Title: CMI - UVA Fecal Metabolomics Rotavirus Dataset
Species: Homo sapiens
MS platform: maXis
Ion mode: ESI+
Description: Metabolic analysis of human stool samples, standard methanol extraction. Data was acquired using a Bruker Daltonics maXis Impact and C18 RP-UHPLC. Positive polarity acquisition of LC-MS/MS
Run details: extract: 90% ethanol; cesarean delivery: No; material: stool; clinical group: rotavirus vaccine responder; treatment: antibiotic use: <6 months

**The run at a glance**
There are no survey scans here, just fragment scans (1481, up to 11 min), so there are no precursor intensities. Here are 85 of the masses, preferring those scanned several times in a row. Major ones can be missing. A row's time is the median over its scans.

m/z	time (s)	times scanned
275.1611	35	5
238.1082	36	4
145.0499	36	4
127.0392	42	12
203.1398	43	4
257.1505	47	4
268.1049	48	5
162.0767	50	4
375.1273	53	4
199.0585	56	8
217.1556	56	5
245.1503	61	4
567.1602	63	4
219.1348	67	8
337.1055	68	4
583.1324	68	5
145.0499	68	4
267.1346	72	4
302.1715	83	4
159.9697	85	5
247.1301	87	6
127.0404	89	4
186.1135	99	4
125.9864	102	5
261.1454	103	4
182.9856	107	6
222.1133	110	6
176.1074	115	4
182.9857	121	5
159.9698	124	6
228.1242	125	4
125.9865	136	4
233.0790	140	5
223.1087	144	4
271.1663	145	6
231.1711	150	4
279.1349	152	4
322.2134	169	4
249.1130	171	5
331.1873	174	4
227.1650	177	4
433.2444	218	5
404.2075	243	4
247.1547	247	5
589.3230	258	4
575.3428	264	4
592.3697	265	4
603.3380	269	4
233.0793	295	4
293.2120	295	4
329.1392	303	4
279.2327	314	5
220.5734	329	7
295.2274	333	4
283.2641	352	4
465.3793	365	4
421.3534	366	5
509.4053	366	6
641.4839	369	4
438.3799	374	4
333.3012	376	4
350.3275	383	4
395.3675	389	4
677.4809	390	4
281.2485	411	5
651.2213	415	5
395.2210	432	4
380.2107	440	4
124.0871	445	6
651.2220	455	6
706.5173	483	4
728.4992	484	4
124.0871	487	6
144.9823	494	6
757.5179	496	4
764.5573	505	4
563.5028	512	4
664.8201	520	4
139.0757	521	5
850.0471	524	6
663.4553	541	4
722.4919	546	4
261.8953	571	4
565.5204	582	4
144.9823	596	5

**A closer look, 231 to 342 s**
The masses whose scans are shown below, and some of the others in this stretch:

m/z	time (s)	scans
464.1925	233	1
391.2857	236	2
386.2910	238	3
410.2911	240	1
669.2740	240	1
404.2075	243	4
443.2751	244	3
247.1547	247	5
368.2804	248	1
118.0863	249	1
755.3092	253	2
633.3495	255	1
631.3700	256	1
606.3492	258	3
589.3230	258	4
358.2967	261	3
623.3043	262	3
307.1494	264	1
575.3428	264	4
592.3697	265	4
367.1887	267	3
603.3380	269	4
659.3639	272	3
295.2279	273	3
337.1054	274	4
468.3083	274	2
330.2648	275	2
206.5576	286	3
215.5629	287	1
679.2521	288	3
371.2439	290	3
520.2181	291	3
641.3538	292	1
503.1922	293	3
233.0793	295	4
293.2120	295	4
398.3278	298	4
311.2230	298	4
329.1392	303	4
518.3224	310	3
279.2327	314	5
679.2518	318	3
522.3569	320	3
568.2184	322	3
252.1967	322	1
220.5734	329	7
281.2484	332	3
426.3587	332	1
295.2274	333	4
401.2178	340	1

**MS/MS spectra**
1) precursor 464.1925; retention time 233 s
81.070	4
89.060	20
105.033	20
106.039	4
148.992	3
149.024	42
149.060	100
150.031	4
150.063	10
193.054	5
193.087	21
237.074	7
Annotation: Likely formula C23H26O9 ([M+NH4]+, ion C23H30NO9+). Likely class: Benzene and substituted derivatives.
Chance of each structure for C23H26O9 [M+NH4]+: 0.23 O=C(OCCOCCOC(=O)c1ccccc1C(=O)OCCOCCO)c1ccccc1 (in silico); 0.77 not listed
Peak formulas, by exact mass: 193.087: C11H13O3+; 149.060: C9H9O2+; 149.024: C8H5O3+; 105.033: C7H5O+; 89.060: C4H9O2+; 81.070: C6H9+

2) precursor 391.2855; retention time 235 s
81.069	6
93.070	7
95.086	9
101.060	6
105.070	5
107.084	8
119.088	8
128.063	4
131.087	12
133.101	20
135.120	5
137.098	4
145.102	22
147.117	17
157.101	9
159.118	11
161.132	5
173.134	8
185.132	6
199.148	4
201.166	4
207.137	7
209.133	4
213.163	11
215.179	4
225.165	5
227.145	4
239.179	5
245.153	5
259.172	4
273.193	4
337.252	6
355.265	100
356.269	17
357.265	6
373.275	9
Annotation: Ion formula C24H39O4+; adduct and structure open. Likely class: Steroids and steroid derivatives.
Peak formulas, by exact mass: 373.275: C24H37O3+ (loss of H2O); 355.265: C24H35O2+ (loss of 2 H2O); 337.252: C24H33O+ (loss of 3 H2O); 245.153: C16H21O2+ (loss of C8H18O2); 215.179: C16H23+ (loss of C8H16O4); 209.133: C16H17+; 185.132: C14H17+; 161.132: C12H17+; 159.118: C12H15+; 157.101: C12H13+; 147.117: C11H15+; 145.102: C11H13+; 133.101: C10H13+; 105.070: C8H9+; 101.060: C5H9O2+; 95.086: C7H11+; 93.070: C7H9+; 81.069: C6H9+

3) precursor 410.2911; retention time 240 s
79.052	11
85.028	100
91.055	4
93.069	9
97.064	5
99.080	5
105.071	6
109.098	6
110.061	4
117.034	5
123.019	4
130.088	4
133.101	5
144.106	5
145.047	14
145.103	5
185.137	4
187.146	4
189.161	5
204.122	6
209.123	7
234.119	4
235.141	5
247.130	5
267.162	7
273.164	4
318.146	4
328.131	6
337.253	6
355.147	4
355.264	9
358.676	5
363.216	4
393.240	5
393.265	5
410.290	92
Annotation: Ion formula C23H40NO5+; adduct and structure open. Likely class: Fatty Acyls.
Peak formulas, by exact mass: 410.290: precursor; 393.265: C23H37O5+ (loss of NH3); 133.101: C10H13+; 117.034: C8H5O+; 110.061: C6H8NO+; 105.071: C8H9+; 99.080: C6H11O+; 97.064: C6H9O+; 93.069: C7H9+; 85.028: C4H5O2+

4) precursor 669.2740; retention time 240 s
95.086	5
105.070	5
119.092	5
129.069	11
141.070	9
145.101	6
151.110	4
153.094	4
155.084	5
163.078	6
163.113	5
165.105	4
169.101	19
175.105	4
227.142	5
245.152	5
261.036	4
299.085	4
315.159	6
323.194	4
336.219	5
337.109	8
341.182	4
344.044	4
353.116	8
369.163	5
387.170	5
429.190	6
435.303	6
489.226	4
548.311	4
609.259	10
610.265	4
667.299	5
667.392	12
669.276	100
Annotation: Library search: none. No confident formula. By mass alone: 169.101 C13H13+, 145.101 C11H13+, 141.070 C11H9+, 105.070 C8H9+, 95.086 C7H11+.

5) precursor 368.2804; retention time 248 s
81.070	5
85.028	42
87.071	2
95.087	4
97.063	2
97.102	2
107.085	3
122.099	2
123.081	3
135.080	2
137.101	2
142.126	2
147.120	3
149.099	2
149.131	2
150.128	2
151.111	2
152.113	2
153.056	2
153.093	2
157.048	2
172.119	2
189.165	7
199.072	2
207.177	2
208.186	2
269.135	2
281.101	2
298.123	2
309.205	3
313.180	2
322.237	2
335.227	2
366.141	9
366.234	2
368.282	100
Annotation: Ion formula C21H38NO4+; adduct and structure open. Likely class: Fatty Acyls.
Peak formulas, by exact mass: 368.282: precursor; 309.205: C18H29O4+ (loss of C3H9N); 189.165: C14H21+ (loss of C7H17NO4); 123.081: C8H11O+; 107.085: C8H11+; 95.087: C7H11+; 85.028: C4H5O2+; 81.070: C6H9+

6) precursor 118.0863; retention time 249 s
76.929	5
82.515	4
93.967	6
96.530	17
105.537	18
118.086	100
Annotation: Ion formula probably C5H12NO2+. Possibly formed in the source.

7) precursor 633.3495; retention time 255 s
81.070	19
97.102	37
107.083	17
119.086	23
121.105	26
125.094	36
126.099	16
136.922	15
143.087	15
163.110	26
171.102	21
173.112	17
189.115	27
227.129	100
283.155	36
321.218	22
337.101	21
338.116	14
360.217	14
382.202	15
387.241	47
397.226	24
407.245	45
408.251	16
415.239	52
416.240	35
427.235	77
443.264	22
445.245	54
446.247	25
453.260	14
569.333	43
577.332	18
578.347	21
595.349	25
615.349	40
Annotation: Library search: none. No confident formula. Losses from the precursor: CH2O2 + H2O to 569.333. By mass alone: 119.086 C9H11+, 97.102 C7H13+, 81.070 C6H9+.

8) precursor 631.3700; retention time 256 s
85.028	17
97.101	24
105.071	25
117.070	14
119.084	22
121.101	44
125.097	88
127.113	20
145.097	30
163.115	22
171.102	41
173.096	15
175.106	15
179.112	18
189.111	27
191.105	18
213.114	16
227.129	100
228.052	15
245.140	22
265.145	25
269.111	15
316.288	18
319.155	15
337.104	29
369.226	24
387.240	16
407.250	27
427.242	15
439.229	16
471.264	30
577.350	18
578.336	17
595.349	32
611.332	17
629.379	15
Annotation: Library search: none. No confident formula. Losses from the precursor: 2 H2O to 595.349. By mass alone: 171.102 C9H15O3+, 145.097 C6H13N2O2+, 127.113 C8H15O+, 125.097 C8H13O+, 121.101 C9H13+, 117.070 C9H9+, 105.071 C8H9+, 97.101 C7H13+, 85.028 C4H5O2+.

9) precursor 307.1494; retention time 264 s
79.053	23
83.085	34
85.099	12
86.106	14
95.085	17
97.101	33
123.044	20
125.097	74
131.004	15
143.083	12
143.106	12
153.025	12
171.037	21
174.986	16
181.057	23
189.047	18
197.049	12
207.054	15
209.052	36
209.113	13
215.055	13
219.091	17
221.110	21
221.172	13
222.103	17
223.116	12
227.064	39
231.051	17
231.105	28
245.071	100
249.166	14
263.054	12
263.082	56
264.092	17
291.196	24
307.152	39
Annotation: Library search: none. No confident formula. By mass alone: 125.097 C8H13O+, 97.101 C7H13+, 95.085 C7H11+, 83.085 C6H11+.

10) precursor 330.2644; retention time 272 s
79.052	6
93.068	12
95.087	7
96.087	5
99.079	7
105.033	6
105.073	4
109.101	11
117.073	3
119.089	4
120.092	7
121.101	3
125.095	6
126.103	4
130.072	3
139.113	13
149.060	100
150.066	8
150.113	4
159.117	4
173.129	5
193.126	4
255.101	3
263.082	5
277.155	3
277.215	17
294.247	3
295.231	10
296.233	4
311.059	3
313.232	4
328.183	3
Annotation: Ion formula C18H36NO4+; adduct and structure open.
Peak formulas, by exact mass: 277.215: C18H29O2+ (loss of 2 H2O + NH3); 159.117: C12H15+; 149.060: C9H9O2+; 109.101: C8H13+

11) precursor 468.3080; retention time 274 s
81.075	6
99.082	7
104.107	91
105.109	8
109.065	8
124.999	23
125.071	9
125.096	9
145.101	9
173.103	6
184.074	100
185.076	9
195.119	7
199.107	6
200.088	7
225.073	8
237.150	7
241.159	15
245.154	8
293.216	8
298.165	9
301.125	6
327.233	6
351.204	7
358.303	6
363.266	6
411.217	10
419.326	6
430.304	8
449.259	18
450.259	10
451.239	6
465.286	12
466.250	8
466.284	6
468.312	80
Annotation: [M+H]+ of LPC 14:0, C22H46NO7P (rule-based lipid annotation).
Peak formulas, by exact mass: 468.312: precursor; 363.266: C19H40O4P+ (loss of C3H7NO3); 245.154: C16H21O2+; 241.159: C17H21O+; 237.150: C14H21O3+; 184.074: C5H15NO4P+; 145.101: C11H13+; 125.096: C8H13O+; 124.999: C2H6O4P+; 109.065: C7H9O+; 104.107: C5H14NO+

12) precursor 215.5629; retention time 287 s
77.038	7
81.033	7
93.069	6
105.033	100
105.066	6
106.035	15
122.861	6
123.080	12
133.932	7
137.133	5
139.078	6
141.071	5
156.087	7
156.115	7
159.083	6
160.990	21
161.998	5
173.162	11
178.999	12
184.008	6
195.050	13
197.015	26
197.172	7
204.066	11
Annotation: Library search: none. No confident formula.

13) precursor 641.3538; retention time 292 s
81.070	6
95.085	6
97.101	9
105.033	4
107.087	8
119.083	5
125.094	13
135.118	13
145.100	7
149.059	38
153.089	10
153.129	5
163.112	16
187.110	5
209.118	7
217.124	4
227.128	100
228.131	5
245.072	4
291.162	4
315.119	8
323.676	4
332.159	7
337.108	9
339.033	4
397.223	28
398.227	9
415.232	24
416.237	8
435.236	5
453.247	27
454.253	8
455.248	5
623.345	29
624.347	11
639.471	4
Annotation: C36H43F2N8O+ fits the precursor's mass; [M+H]+ of C36H42F2N8O. Structure not assigned.
Peak formulas, by exact mass: 623.345: C36H41F2N8+ (loss of H2O); 435.236: C26H29F2N4+; 397.223: C25H29F2NO+•; 337.108: C21H13N4O+; 332.159: C18H20F2N3O+; 245.072: C16H9N2O+; 227.128: C13H15N4+; 187.110: C6H12FN6+; 163.112: C11H15O+; 107.087: C5H12FO+; 97.101: C7H13+; 95.085: C7H11+; 81.070: C6H9+

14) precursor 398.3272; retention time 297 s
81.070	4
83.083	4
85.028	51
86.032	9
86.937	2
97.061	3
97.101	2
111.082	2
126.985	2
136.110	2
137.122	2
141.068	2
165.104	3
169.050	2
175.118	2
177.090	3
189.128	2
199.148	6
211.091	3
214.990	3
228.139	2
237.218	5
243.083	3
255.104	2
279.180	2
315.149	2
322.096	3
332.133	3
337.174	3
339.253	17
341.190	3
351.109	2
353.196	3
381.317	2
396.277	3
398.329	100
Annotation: Ion formula C23H44NO4+; adduct and structure open. Likely class: Fatty Acyls.
Peak formulas, by exact mass: 398.329: precursor; 339.253: C20H35O4+ (loss of C3H9N); 199.148: C15H19+; 189.128: C13H17O+; 177.090: C11H13O2+; 169.050: C8H9O4+; 97.101: C7H13+; 85.028: C4H5O2+; 81.070: C6H9+

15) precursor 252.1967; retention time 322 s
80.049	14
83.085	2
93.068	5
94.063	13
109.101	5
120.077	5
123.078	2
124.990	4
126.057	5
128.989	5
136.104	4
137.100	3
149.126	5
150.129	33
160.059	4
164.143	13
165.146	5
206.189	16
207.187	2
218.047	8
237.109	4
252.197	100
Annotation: Ion formula C15H26NO2+; adduct and structure open.
Peak formulas, by exact mass: 252.197: precursor; 206.189: C14H24N+ (loss of CH2O2); 164.143: C11H18N+ (loss of C4H8O2); 150.129: C10H16N+ (loss of C5H10O2); 109.101: C8H13+ (loss of C7H13NO2); 83.085: C6H11+ (loss of C9H15NO2); 80.049: C5H6N+ (loss of C10H20O2)

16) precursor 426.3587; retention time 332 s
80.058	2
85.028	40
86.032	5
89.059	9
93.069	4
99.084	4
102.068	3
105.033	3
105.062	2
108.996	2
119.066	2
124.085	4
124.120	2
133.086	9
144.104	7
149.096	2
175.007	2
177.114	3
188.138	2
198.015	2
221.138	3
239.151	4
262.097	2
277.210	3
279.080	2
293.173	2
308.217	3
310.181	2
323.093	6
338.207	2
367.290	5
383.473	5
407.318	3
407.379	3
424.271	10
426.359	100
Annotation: Ion formula C25H48NO4+; adduct and structure open. Likely class: Fatty Acyls.
Peak formulas, by exact mass: 426.359: precursor; 149.096: C10H13O+; 105.033: C7H5O+; 85.028: C4H5O2+

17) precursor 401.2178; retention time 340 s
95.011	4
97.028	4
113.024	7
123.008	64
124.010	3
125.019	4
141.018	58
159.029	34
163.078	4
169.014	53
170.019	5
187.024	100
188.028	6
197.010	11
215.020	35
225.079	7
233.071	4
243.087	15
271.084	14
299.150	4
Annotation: Likely formula C20H32O8 ([M+H]+, ion C20H33O8+). Likely class: Carboxylic acids and derivatives.
Peak formulas, by exact mass: 299.150: C15H23O6+ (loss of C5H10O2); 243.087: C11H15O6+ (loss of C9H18O2); 215.020: C8H7O7+ (loss of C12H26O); 187.024: C7H7O6+; 169.014: C7H5O5+; 159.029: C6H7O5+; 141.018: C6H5O4+; 113.024: C5H5O3+; 97.028: C5H5O2+

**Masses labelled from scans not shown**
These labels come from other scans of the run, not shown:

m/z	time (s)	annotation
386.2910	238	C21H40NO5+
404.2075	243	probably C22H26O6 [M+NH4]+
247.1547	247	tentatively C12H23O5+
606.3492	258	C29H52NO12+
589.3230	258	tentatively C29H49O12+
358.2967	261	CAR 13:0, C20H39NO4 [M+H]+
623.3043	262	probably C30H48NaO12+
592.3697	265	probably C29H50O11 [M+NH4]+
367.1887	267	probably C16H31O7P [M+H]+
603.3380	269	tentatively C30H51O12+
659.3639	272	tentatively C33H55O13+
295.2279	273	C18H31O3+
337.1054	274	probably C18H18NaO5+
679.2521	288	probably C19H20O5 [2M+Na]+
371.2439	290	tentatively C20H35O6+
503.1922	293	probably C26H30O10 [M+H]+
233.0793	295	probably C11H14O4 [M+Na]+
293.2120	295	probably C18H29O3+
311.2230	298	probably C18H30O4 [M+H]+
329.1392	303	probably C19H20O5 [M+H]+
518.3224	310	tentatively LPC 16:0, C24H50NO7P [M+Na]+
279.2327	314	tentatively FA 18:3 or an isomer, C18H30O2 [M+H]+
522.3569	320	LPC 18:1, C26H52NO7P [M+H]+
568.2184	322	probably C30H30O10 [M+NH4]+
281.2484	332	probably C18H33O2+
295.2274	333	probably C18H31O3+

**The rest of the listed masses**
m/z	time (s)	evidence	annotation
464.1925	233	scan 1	probably C23H26O9 [M+NH4]+
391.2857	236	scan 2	C24H39O4+
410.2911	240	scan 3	C23H40NO5+
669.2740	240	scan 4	no label
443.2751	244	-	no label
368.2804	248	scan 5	C21H38NO4+
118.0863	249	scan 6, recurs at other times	tentatively C5H12NO2+ (perhaps background, or a peak's tail)
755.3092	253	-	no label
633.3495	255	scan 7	no label
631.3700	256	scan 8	no label
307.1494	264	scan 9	no label
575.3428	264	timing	probably [M+H]+ of the molecule that gives 592.3697 (C29H50O11)
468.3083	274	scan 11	LPC 14:0, C22H46NO7P [M+H]+
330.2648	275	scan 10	C18H36NO4+
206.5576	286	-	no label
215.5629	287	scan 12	no label
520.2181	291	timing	probably [M+NH4]+ of the molecule that gives 503.1922 (C26H30O10)
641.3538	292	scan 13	probably C36H42F2N8O [M+H]+
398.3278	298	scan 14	C23H44NO4+
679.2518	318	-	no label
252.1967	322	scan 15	C15H26NO2+
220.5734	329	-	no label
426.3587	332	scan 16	C25H48NO4+
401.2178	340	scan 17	probably C20H32O8 [M+H]+

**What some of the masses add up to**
- At 265 s, 2 masses probably come from one molecule, C29H50O11: 592.3697 [M+NH4]+ and 575.3428 [M+H]+.
- At 293 s, 2 masses probably come from one molecule, C26H30O10: 503.1922 [M+H]+ and 520.2181 [M+NH4]+.